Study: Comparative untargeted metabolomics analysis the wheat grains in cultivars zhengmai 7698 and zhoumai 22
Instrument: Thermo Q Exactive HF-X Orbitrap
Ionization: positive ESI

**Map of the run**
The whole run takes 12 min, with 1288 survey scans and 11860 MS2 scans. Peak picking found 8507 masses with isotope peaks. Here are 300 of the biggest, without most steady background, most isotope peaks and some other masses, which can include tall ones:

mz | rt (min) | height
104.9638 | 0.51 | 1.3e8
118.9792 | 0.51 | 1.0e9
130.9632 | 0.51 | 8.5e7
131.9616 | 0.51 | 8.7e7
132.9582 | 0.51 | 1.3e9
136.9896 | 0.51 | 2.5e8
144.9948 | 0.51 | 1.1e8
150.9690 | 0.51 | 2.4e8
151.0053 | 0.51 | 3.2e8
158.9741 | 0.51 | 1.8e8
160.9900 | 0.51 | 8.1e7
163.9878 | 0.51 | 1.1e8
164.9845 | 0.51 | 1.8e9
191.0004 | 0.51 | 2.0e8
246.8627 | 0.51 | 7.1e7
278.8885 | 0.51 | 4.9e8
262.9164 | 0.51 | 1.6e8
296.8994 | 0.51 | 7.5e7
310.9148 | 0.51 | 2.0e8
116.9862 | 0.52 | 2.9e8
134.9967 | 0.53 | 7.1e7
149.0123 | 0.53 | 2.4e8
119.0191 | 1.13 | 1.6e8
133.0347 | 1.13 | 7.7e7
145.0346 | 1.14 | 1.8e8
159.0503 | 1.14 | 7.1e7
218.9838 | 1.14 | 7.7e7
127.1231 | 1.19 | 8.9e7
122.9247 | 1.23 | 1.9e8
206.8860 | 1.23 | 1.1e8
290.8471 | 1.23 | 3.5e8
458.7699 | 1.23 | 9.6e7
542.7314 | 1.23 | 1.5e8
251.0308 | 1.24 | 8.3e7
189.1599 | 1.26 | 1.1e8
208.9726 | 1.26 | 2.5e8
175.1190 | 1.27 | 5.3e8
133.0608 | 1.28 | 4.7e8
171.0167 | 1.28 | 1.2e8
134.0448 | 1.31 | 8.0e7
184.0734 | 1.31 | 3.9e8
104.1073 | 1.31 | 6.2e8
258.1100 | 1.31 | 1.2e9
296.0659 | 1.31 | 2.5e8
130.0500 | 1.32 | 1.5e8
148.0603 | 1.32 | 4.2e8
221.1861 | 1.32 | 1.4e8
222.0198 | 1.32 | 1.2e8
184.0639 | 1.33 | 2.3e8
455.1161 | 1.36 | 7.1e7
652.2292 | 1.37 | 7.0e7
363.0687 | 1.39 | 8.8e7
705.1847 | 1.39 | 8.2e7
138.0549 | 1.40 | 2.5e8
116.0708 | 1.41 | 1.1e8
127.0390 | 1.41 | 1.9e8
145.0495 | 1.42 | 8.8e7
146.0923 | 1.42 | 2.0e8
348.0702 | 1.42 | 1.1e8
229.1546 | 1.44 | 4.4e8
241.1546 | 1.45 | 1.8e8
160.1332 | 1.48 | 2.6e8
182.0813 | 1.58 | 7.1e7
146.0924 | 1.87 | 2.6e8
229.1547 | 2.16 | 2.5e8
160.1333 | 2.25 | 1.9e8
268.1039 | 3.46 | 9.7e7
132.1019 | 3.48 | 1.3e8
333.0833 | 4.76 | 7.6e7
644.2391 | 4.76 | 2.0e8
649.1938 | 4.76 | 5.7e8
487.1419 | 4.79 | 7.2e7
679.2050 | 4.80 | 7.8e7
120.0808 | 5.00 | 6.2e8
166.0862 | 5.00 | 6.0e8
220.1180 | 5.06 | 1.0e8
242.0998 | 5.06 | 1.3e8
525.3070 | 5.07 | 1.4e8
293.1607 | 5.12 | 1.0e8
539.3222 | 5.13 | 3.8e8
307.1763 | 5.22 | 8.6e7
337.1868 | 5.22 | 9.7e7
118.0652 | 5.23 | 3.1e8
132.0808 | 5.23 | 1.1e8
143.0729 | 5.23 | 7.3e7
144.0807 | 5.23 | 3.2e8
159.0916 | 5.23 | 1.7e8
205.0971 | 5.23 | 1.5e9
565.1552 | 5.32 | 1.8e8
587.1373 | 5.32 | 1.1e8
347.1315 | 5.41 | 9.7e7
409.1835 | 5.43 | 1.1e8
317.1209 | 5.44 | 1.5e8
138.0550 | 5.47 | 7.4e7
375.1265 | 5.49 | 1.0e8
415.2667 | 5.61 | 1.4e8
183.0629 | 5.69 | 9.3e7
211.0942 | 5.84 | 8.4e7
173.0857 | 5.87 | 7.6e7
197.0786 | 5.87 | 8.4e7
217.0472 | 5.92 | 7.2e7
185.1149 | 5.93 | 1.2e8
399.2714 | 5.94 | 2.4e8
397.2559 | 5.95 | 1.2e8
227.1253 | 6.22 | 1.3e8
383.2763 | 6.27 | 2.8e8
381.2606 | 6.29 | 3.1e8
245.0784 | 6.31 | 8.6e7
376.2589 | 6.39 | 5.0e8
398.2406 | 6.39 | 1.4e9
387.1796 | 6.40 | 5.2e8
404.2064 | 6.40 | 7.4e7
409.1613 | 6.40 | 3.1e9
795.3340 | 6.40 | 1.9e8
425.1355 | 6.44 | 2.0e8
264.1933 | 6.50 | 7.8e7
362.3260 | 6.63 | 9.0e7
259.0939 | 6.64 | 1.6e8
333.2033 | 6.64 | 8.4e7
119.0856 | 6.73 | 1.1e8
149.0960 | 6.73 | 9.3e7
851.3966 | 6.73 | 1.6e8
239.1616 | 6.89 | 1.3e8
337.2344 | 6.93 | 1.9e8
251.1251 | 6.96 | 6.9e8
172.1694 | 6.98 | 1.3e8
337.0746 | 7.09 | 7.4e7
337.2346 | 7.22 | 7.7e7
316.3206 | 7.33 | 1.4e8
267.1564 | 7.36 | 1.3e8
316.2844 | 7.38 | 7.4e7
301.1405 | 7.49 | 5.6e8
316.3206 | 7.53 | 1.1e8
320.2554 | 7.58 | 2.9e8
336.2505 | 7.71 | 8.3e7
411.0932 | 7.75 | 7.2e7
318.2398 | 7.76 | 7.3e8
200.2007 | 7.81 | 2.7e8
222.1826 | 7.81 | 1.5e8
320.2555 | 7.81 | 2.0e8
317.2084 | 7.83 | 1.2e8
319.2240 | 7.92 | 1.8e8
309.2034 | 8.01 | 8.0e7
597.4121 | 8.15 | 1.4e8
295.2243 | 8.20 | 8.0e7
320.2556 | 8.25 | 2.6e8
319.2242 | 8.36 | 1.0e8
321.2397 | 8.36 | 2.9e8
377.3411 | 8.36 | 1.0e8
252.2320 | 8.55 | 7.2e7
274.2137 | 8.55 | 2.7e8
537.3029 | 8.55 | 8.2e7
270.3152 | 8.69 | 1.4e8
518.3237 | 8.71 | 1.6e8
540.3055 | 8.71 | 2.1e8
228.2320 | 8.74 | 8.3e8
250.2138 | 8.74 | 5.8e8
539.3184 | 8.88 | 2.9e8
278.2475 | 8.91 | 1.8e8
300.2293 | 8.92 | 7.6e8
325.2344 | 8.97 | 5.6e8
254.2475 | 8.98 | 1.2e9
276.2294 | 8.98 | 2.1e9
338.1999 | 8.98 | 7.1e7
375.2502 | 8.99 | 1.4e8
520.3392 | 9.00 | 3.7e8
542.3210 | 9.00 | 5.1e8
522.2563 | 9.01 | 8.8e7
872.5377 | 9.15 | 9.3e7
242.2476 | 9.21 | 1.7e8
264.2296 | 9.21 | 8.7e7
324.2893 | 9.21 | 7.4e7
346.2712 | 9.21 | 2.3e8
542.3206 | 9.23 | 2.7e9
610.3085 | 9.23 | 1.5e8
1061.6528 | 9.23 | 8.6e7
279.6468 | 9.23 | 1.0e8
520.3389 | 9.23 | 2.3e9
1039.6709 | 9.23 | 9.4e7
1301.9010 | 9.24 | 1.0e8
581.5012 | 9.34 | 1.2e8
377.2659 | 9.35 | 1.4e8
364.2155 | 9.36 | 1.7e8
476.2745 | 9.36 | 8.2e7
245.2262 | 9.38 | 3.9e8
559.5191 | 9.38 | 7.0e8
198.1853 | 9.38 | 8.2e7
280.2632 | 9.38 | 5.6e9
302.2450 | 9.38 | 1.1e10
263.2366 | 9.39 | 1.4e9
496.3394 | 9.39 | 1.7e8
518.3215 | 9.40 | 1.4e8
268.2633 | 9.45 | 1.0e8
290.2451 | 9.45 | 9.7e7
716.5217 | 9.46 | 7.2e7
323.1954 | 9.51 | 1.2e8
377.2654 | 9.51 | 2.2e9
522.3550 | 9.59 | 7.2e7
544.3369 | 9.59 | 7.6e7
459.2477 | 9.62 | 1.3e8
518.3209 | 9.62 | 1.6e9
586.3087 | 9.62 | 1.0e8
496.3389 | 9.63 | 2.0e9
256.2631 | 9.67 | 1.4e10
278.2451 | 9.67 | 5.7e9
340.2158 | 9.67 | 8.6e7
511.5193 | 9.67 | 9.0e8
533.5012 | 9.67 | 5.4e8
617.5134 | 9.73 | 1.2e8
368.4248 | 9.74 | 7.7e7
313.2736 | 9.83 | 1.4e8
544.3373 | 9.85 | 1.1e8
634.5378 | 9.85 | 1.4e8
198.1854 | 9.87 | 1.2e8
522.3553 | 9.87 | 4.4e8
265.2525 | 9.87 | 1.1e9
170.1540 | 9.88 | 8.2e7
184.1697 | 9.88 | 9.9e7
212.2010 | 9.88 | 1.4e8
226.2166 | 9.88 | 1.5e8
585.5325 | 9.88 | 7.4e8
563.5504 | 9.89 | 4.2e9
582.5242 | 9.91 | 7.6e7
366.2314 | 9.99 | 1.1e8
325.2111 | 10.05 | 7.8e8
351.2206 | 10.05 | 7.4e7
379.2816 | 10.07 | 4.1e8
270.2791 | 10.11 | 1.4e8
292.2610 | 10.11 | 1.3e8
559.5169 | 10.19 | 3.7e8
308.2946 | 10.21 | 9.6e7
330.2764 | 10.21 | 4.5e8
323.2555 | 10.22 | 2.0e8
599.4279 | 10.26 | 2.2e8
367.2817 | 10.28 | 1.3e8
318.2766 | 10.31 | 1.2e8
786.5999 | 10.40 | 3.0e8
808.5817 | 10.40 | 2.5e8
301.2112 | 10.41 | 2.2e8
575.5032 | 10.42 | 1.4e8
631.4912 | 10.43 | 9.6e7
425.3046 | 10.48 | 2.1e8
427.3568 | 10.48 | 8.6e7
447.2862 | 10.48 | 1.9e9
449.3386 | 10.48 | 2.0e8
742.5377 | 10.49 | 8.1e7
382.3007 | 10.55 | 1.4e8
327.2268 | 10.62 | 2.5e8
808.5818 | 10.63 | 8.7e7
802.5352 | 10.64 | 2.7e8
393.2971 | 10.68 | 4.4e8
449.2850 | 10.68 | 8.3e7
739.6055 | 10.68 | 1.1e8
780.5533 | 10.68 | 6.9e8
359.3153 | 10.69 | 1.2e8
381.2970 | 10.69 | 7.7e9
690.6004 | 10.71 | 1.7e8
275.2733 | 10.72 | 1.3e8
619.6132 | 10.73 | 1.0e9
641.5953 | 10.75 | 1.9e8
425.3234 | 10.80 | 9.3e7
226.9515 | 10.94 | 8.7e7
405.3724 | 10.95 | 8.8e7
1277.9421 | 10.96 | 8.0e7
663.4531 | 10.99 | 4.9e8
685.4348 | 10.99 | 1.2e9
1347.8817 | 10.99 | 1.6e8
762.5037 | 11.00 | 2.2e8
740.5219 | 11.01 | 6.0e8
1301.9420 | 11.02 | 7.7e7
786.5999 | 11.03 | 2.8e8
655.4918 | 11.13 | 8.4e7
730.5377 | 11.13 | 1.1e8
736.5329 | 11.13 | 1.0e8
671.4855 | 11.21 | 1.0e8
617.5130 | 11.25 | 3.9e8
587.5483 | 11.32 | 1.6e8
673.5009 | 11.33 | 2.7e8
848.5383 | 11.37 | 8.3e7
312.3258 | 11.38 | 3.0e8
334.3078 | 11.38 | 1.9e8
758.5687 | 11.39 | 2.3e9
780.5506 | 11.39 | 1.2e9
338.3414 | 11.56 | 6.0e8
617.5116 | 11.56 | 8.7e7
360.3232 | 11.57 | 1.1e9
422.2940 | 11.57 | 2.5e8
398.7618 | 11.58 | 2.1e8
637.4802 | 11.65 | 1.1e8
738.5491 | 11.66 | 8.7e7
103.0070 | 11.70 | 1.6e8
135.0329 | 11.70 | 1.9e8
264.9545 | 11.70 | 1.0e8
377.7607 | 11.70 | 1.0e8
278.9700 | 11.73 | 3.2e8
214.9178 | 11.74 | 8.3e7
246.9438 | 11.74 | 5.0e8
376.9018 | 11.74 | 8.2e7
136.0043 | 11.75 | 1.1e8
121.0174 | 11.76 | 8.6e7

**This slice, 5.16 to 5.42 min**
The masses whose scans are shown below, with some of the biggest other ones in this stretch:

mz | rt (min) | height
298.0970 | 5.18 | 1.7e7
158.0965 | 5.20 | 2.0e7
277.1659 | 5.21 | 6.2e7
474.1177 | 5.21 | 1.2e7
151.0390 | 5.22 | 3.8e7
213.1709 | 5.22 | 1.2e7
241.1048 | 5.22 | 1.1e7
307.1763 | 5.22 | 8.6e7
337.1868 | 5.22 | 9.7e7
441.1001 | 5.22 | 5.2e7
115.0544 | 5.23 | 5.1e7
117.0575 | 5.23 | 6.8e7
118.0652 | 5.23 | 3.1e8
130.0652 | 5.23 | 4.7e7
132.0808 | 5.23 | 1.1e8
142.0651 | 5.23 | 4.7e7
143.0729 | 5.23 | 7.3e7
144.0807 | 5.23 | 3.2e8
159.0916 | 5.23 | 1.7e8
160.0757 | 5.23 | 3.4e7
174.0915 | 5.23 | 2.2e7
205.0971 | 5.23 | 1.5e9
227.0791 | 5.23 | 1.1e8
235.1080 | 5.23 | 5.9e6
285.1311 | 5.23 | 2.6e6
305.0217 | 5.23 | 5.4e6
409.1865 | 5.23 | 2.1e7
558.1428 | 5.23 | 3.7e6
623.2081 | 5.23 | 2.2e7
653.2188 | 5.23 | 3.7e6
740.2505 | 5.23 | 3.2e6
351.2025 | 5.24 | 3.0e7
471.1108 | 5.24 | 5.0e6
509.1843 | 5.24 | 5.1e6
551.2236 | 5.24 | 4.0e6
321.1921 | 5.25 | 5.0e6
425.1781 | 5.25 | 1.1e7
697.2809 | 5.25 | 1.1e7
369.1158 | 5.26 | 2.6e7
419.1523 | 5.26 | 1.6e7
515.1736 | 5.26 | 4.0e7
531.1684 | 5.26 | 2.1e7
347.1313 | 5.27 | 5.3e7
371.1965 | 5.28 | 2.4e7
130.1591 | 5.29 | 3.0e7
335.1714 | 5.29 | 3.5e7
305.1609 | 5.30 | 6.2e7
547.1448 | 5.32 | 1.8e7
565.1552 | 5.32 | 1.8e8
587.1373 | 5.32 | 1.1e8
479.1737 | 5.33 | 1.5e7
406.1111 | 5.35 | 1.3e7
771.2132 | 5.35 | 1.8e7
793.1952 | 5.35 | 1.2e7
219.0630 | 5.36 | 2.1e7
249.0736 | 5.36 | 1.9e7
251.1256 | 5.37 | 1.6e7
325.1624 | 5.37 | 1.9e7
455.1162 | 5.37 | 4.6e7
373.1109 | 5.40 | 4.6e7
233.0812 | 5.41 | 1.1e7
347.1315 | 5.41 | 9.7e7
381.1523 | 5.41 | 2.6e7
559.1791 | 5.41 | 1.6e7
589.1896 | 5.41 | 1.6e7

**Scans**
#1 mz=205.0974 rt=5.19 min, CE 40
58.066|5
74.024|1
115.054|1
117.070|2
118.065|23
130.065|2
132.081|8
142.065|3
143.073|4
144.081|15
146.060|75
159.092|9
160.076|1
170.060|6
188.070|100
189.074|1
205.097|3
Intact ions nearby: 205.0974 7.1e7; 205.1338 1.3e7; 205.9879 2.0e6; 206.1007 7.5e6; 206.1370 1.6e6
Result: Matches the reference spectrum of Tryptophan. Formula C11H12N2O2, ion [M+H]+, structure NC(Cc1c[nH]c2ccccc12)C(=O)O. The isomer O=C(O)CNCc1c[nH]c2ccccc12 fits about as well.
Peaks:
- 205.097 precursor
- 188.070 C11H10NO2+
- 170.060 C11H8NO+
- 160.076 C10H10NO+
- 159.092 C10H11N2+
- 146.060 C9H8NO+
- 144.081 C10H10N+
- 142.065 C10H8N+
- 132.081 C9H10N+
- 130.065 C9H8N+
- 118.065 C8H8N+
- 117.070 C9H9+
- 115.054 C9H7+
- 74.024 C2H4NO2+

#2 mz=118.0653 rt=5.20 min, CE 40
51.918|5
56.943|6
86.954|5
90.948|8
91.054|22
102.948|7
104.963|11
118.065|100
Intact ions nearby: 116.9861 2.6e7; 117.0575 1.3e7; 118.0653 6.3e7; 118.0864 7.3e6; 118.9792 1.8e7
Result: Appears at about the same time as scan 1, which has this ion among its fragments, so it may be a piece broken off in the ion source. From this scan alone: Ion formula C8H8N+; adduct and structure open. A better scan would help confirm this.

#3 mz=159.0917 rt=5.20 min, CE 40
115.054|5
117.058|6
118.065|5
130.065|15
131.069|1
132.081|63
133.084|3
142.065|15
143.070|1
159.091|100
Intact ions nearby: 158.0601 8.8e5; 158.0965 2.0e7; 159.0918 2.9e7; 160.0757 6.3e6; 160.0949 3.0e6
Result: Ion formula C10H11N2+; adduct and structure open. (p = 1.00).
Peaks:
- 159.091 precursor
- 142.065 C10H8N+
- 132.081 C9H10N+
- 130.065 C9H8N+
- 118.065 C8H8N+
- 115.054 C9H7+

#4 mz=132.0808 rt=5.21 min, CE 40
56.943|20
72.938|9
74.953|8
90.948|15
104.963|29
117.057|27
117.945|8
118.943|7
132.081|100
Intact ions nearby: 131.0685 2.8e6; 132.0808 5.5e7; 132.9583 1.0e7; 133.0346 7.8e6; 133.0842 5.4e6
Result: Elutes with scan 3, which has this ion among its fragments, so it may be a piece broken off in the ion source. Going by this scan only: Ion formula C9H10N+; adduct and structure open.

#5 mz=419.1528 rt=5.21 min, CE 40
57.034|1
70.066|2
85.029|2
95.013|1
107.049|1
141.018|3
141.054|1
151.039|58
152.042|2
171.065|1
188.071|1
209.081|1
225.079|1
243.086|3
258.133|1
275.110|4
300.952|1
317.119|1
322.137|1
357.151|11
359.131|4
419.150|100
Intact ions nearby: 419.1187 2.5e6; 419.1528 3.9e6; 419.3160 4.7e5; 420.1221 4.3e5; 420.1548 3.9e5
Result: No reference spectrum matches. No formula scored well.

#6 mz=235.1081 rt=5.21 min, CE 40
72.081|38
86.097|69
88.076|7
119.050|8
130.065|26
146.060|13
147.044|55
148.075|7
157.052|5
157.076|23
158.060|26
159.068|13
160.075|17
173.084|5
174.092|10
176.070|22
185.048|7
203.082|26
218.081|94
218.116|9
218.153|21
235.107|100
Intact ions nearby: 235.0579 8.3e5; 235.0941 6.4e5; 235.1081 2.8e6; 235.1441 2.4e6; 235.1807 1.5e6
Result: Likely formula C12H14N2O3 ([M+H]+, ion C12H15N2O3+). (p = 0.75) The spectrum may be mixed.
Peaks:
- 235.107 precursor
- 218.081 C12H12NO3+
- 203.082 C11H11N2O2+
- 176.070 C10H10NO2+
- 174.092 C11H12NO+
- 160.075 C10H10NO+
- 159.068 C10H9NO+•
- 158.060 C10H8NO+
- 157.076 C10H9N2+
- 148.075 C9H10NO+
- 147.044 C9H7O2+
- 146.060 C9H8NO+
- 130.065 C9H8N+
- 119.050 C8H7O+
- 88.076 C4H10NO+
- 72.081 C4H10N+

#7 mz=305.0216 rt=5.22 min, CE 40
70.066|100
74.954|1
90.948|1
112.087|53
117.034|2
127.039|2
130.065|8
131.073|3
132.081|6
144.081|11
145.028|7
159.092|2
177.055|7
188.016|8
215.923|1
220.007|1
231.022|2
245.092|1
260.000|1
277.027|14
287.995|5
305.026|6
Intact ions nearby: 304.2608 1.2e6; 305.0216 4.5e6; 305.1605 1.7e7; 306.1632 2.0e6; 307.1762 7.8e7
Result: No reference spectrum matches. No formula scored well. Fragments with one fitting formula: 130.065 C9H8N+, 70.066 C4H8N+. Possible markers: 70.066 (proline immonium). The spectrum may be mixed.

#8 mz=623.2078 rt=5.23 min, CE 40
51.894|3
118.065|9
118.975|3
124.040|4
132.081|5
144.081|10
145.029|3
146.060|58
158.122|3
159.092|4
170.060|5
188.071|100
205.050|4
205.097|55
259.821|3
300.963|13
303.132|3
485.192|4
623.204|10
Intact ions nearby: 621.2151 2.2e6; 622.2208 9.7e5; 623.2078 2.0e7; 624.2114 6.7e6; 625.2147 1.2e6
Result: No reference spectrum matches. No formula scored well. Fragments with one fitting formula: 144.081 C10H10N+, 132.081 C9H10N+, 118.065 C8H8N+.

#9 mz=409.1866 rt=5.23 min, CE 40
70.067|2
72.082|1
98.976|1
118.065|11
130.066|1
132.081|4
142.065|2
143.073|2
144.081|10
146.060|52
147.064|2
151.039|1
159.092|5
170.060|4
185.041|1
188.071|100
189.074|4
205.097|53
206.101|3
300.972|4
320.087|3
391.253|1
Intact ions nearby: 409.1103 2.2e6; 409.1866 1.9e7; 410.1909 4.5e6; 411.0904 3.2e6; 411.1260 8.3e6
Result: Appears at about the same time as scan 1, and together they fit one molecule, C11H12N2O2, as [M+H]+ there and [2M+H]+ here. The ion is then C22H25N4O4+.
Peaks:
- 205.097 C11H13N2O2+
- 188.071 C11H10NO2+
- 159.092 C10H11N2+
- 146.060 C9H8NO+
- 144.081 C10H10N+
- 132.081 C9H10N+
- 118.065 C8H8N+

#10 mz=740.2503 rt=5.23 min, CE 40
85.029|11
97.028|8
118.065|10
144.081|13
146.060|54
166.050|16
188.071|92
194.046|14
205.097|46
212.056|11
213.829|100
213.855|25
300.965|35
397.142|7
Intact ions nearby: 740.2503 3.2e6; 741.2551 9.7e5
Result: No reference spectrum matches. No formula scored well. Fragments with one fitting formula: 144.081 C10H10N+, 118.065 C8H8N+, 85.029 C4H5O2+.

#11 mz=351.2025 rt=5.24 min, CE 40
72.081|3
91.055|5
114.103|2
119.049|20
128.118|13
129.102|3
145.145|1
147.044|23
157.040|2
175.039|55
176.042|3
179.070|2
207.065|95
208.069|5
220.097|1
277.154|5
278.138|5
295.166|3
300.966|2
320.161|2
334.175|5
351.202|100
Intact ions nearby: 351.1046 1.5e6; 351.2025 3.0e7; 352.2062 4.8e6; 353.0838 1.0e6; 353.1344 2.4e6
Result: Likely formula C17H26N4O4 ([M+H]+, ion C17H27N4O4+). (p = 0.83).
Peaks:
- 351.202 precursor
- 277.154 C15H21N2O3+
- 207.065 C11H11O4+
- 175.039 C10H7O3+
- 147.044 C9H7O2+
- 128.118 C6H14N3+
- 119.049 C8H7O+
- 91.055 C7H7+
Chance of each structure for C17H26N4O4 [M+H]+:
- CNC(=N)NCCCCNC(=O)C=Cc1cc(OC)c(O)c(OC)c1 (in silico) 0.11
- something else 0.89

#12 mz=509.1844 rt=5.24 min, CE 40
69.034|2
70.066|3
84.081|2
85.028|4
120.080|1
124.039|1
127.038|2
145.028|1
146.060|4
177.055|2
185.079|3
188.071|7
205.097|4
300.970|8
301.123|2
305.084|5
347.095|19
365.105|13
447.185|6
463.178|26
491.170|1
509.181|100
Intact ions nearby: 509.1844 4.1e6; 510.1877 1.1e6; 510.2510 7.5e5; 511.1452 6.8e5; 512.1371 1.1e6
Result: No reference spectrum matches. No formula scored well. Mass differences fit C12H20O10 to 185.079. Fragments with one fitting formula: 85.028 C4H5O2+, 84.081 C5H10N+, 70.066 C4H8N+, 69.034 C4H5O+.

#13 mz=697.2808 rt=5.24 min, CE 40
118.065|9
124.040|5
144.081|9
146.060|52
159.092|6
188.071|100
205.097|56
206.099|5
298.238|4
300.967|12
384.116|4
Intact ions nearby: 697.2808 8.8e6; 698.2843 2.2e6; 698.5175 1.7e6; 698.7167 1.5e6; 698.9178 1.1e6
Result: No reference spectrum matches. Ranked ion formulas (unconfirmed): C32H45N2O15+, score 0.61. Under C32H45N2O15+: assigned product ions: 205.097 C11H13N2O2+, 188.071 C11H10NO2+, 159.092 C10H11N2+, 146.060 C9H8NO+, 144.081 C10H10N+, 124.040 C6H6NO2+, 118.065 C8H8N+.

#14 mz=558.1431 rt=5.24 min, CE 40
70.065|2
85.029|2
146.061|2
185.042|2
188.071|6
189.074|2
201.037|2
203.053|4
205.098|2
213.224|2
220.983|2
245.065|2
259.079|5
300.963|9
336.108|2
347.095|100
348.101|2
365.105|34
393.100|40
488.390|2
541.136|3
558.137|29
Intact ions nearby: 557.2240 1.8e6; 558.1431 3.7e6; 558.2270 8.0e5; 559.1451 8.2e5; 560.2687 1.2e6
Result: Likely formula C21H29NO15 ([M+Na]+, ion C21H29NNaO15+). (p = 0.95).
Peaks:
- 393.100 C13H22NaO12+
- 365.105 C12H22NaO11+
- 347.095 C12H20NaO10+
- 259.079 C9H16NaO7+
- 188.071 C11H10NO2+
Chance of each structure for C21H29NO15 [M+Na]+:
- COc1ccc2c(c1)OC(OC1OC(COC3OC(CO)C(O)C(O)C3O)C(O)C(O)C1O)C(=O)N2O (in silico) 0.07
- COc1ccc2c(c1)OC(OC1OC(CO)C(OC3OC(CO)C(O)C(O)C3O)C(O)C1O)C(=O)N2O (in silico) 0.05
- something else 0.88

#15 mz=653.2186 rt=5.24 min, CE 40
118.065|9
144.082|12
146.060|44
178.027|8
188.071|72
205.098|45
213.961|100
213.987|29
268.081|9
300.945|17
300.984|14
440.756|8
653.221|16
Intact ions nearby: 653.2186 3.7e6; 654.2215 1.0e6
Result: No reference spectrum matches. No formula scored well. Fragments with one fitting formula: 144.082 C10H10N+, 118.065 C8H8N+.

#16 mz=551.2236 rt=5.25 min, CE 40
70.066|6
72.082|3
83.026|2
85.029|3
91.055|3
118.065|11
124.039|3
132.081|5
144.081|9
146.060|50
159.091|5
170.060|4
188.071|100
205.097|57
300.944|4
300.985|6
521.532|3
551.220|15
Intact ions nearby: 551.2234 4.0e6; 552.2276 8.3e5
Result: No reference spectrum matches. No formula scored well. Fragments with one fitting formula: 144.081 C10H10N+, 132.081 C9H10N+, 118.065 C8H8N+, 70.066 C4H8N+.

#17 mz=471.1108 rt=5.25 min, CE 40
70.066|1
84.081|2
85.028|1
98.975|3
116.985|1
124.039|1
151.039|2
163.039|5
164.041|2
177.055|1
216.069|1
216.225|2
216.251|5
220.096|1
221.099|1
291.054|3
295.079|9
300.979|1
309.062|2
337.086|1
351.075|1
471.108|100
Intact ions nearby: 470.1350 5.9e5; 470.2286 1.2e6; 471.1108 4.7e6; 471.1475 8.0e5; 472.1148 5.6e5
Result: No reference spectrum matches. No formula scored well. Mass differences fit C6H8O6 to 295.079. Fragments with one fitting formula: 85.028 C4H5O2+, 84.081 C5H10N+, 70.066 C4H8N+. Possible markers: 84.081 (lysine or pipecolate immonium).

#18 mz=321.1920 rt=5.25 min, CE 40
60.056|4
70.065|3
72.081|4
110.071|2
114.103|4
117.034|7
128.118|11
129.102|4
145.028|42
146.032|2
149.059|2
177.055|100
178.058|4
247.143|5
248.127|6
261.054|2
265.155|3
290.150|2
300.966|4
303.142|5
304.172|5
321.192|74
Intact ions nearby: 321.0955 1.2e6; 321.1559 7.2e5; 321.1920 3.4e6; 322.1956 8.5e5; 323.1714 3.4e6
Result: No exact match. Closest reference: Feruloyl agmatine, COc1cc(C=CC(=O)NCCCCN=C(N)N)ccc1O ([M+H]+ 307.1765), shifted by +14.0157 (+CH2). Likely C16H24N4O3, observed as [M+H]+. The formula is firmer than the structure.
Peaks:
- 321.192 precursor
- 290.150 C15H20N3O3+
- 177.055 C10H9O3+
- 149.059 C9H9O2+
- 145.028 C9H5O2+
- 129.102 C6H13N2O+
- 128.118 C6H14N3+
- 117.034 C8H5O+
- 114.103 C5H12N3+

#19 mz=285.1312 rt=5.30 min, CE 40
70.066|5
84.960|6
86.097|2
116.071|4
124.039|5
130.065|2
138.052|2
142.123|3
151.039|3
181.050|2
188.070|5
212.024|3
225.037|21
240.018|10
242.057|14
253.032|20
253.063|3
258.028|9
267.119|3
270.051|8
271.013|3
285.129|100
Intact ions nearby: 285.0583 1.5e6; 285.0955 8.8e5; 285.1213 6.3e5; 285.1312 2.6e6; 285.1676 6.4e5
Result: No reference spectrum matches. No formula scored well. Fragments with one fitting formula: 142.123 C8H16NO+, 130.065 C9H8N+, 116.071 C5H10NO2+, 86.097 C5H12N+, 70.066 C4H8N+. Possible markers: 70.066 (proline immonium). The spectrum may be mixed.

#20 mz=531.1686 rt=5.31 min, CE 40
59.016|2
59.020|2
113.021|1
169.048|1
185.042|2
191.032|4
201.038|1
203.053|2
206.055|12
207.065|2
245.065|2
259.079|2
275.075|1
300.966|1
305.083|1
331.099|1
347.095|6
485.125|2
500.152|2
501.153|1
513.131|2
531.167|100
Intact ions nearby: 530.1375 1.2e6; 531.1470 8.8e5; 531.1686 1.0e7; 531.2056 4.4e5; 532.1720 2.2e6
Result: Likely formula C21H32O14 ([M+Na]+, ion C21H32NaO14+). (p = 1.00).
Peaks:
- 531.167 precursor
- 500.152 C20H29NaO13+•
- 347.095 C12H20NaO10+
- 275.075 C9H16NaO8+
- 259.079 C9H16NaO7+
- 245.065 C10H13O7+
- 206.055 C9H11NaO4+•
- 203.053 C6H12NaO6+
- 201.038 C6H10NaO6+
- 191.032 C8H8NaO4+
- 185.042 C6H10NaO5+
- 169.048 C6H10NaO4+
- 113.021 C3H6NaO3+

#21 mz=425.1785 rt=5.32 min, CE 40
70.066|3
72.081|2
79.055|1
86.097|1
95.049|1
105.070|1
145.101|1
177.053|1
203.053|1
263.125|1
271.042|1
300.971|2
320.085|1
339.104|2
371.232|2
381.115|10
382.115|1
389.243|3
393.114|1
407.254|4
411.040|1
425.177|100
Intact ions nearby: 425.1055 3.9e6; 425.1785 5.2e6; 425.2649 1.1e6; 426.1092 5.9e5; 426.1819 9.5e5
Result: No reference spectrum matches. No formula scored well. Fragments with one fitting formula: 105.070 C8H9+, 86.097 C5H12N+, 79.055 C6H7+, 72.081 C4H10N+, 70.066 C4H8N+. Possible markers: 70.066 (proline immonium). The spectrum may be mixed.

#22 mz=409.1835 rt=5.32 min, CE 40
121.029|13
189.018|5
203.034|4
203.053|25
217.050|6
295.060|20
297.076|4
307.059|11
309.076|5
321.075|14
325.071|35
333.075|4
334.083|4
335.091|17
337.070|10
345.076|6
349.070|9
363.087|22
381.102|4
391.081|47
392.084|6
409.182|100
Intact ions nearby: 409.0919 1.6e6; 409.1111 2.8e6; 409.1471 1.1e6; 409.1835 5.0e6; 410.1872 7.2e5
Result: Comes out with scan 1, and together they fit one molecule, C11H12N2O2, as [M+H]+ there and [2M+H]+ here. From this scan alone: Best ion formula, uncertain: C19H30NaO8+. The spectrum may be mixed.

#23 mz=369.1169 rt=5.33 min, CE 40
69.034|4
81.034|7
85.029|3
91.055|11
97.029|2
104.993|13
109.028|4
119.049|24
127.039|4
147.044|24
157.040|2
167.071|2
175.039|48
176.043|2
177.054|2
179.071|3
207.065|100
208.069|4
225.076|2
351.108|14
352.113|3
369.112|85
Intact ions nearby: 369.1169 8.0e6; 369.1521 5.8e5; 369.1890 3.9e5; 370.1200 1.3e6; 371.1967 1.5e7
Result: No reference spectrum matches. Ranked ion formulas (unconfirmed): C16H18N4NaO5+, score 0.28. Mass differences fit H2O to 351.108, C6H10O5 to 207.065. Fragments with one fitting formula: 91.055 C7H7+, 81.034 C5H5O+.

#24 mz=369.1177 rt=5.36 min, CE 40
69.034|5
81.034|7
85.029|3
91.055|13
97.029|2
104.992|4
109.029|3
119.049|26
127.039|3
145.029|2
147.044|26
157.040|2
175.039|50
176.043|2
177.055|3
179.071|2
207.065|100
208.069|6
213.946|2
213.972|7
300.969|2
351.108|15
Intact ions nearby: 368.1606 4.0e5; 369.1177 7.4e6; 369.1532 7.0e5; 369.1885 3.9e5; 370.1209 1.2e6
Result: Ion formula C17H21O9+; adduct and structure open. (p = 1.00). Likely class: Cinnamic acids and derivatives.
Peaks:
- 351.108 C17H19O8+
- 207.065 C11H11O4+
- 175.039 C10H7O3+
- 147.044 C9H7O2+
- 119.049 C8H7O+
- 91.055 C7H7+
- 81.034 C5H5O+
- 69.034 C4H5O+

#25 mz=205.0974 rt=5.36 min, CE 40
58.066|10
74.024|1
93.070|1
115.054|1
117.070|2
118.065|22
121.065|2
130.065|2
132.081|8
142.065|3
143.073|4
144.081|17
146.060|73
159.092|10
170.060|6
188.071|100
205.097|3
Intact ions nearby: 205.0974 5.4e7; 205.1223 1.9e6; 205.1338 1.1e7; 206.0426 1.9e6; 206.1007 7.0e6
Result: [M+H]+ of Tryptophan (C11H12N2O2); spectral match. NC(Cc1c[nH]c2ccccc12)C(=O)O Could also be O=C(O)CNCc1c[nH]c2ccccc12. Compound class: Indoles and derivatives.
Peaks:
- 205.097 precursor
- 188.071 C11H10NO2+
- 170.060 C11H8NO+
- 159.092 C10H11N2+
- 146.060 C9H8NO+
- 144.081 C10H10N+
- 142.065 C10H8N+
- 132.081 C9H10N+
- 130.065 C9H8N+
- 118.065 C8H8N+
- 115.054 C9H7+
- 74.024 C2H4NO2+

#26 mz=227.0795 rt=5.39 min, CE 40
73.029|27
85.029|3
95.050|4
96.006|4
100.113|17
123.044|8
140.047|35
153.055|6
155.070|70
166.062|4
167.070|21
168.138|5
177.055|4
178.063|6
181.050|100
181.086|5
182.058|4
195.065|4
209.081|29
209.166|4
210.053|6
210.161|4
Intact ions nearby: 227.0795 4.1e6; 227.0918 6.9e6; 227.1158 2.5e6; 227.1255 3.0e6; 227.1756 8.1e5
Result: Appears at about the same time as scan 1, and together they fit one molecule, C11H12N2O2, as [M+H]+ there and [M+Na]+ here. [M+Na]+ of C11H12N2O2, probably Tryptophan, NC(Cc1c[nH]c2ccccc12)C(=O)O. (p = 0.78) Likely class: Indoles and derivatives. This ion alone may not settle the call. The spectrum may be mixed.
Peaks:
- 210.053 C11H9NNaO2+
- 181.050 C10H8NNaO+•
- 167.070 C10H10NNa+•
- 155.070 C9H10NNa+•
- 140.047 C8H7NNa+
- 123.044 C7H7O2+
- 96.006 C2H3NNaO2+
- 95.050 C6H7O+
- 73.029 C3H5O2+

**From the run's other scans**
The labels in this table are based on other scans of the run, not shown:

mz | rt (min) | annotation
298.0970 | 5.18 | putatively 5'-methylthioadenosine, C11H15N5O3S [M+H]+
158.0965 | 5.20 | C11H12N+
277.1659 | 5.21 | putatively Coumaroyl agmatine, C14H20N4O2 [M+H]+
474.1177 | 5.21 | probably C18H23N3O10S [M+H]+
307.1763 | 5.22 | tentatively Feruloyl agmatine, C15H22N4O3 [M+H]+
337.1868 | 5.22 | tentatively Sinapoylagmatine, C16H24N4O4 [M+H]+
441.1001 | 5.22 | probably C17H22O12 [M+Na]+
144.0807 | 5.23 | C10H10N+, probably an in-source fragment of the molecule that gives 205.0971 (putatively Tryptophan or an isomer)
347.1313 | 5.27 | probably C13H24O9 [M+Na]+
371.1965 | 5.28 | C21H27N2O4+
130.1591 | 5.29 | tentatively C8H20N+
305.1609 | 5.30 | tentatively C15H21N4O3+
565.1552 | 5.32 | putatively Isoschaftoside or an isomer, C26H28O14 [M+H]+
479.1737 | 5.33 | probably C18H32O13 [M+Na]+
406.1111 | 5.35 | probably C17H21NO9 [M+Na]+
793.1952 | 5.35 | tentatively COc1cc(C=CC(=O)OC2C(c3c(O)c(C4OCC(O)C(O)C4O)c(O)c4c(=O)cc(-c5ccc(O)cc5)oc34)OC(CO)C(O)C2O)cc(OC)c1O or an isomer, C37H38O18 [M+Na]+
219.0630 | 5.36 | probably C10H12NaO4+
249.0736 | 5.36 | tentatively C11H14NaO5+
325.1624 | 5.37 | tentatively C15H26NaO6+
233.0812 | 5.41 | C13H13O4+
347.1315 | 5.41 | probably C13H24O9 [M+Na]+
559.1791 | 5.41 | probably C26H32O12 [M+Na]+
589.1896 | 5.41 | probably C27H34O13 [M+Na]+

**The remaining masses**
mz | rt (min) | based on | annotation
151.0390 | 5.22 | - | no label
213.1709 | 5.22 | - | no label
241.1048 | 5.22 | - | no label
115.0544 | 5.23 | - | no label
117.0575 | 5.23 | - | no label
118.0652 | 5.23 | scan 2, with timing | C8H8N+, probably an in-source fragment of the molecule that gives 205.0971 (putatively Tryptophan or an isomer)
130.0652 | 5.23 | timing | probably an in-source fragment of the molecule that gives 159.0916 (C10H11N2+)
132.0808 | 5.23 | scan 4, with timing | C9H10N+, probably an in-source fragment of the molecule that gives 159.0916 (C10H11N2+)
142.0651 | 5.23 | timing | probably an in-source fragment of the molecule that gives 159.0916 (C10H11N2+)
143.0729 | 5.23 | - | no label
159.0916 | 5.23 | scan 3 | C10H11N2+
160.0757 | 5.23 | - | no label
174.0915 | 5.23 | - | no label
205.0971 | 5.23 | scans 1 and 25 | putatively Tryptophan or an isomer, C11H12N2O2 [M+H]+
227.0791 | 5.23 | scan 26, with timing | probably [M+Na]+ of the molecule that gives 205.0971 (putatively Tryptophan or an isomer)
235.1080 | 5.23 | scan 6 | probably C12H14N2O3 [M+H]+ (the spectrum may be mixed)
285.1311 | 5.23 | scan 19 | no label
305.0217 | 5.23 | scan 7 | no label
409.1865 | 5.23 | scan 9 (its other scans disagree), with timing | probably [2M+H]+ of the molecule that gives 205.0971 (putatively Tryptophan or an isomer)
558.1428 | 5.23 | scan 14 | probably C21H29NO15 [M+Na]+
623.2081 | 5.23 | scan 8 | no label
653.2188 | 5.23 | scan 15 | no label
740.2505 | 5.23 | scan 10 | no label
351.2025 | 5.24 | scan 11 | probably C17H26N4O4 [M+H]+
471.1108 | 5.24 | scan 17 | no label
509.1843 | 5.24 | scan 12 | no label
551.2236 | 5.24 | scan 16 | no label
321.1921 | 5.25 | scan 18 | probably C16H24N4O3 [M+H]+
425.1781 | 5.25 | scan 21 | no label
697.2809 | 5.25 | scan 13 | no label
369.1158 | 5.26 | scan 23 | no label
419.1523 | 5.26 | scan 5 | no label
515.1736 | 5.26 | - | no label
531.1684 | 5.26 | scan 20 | probably C21H32O14 [M+Na]+
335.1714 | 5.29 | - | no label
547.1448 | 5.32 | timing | probably [M+H-H2O]+ of the molecule that gives 565.1552 (putatively Isoschaftoside or an isomer)
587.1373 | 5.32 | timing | probably [M+Na]+ of the molecule that gives 565.1552 (putatively Isoschaftoside or an isomer)
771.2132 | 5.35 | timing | probably [M+H]+ of the molecule that gives 793.1952 (C37H38O18)
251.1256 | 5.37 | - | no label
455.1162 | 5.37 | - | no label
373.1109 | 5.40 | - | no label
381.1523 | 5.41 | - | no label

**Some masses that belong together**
- At 5.23 min, 5 masses probably come from one molecule, putatively Tryptophan or an isomer (C11H12N2O2): 205.0971 [M+H]+, 227.0791 [M+Na]+, 409.1865 [2M+H]+, 118.0652 fragment and 144.0807 fragment.
- At 5.32 min, 3 masses probably come from one molecule, putatively Isoschaftoside or an isomer (C26H28O14): 565.1552 [M+H]+, 587.1373 [M+Na]+ and 547.1448 [M+H-H2O]+.
- At 5.35 min, 2 masses probably come from one molecule, tentatively COc1cc(C=CC(=O)OC2C(c3c(O)c(C4OCC(O)C(O)C4O)c(O)c4c(=O)cc(-c5ccc(O)cc5)oc34)OC(CO)C(O)C2O)cc(OC)c1O or an isomer (C37H38O18): 793.1952 [M+Na]+ and 771.2132 [M+H]+.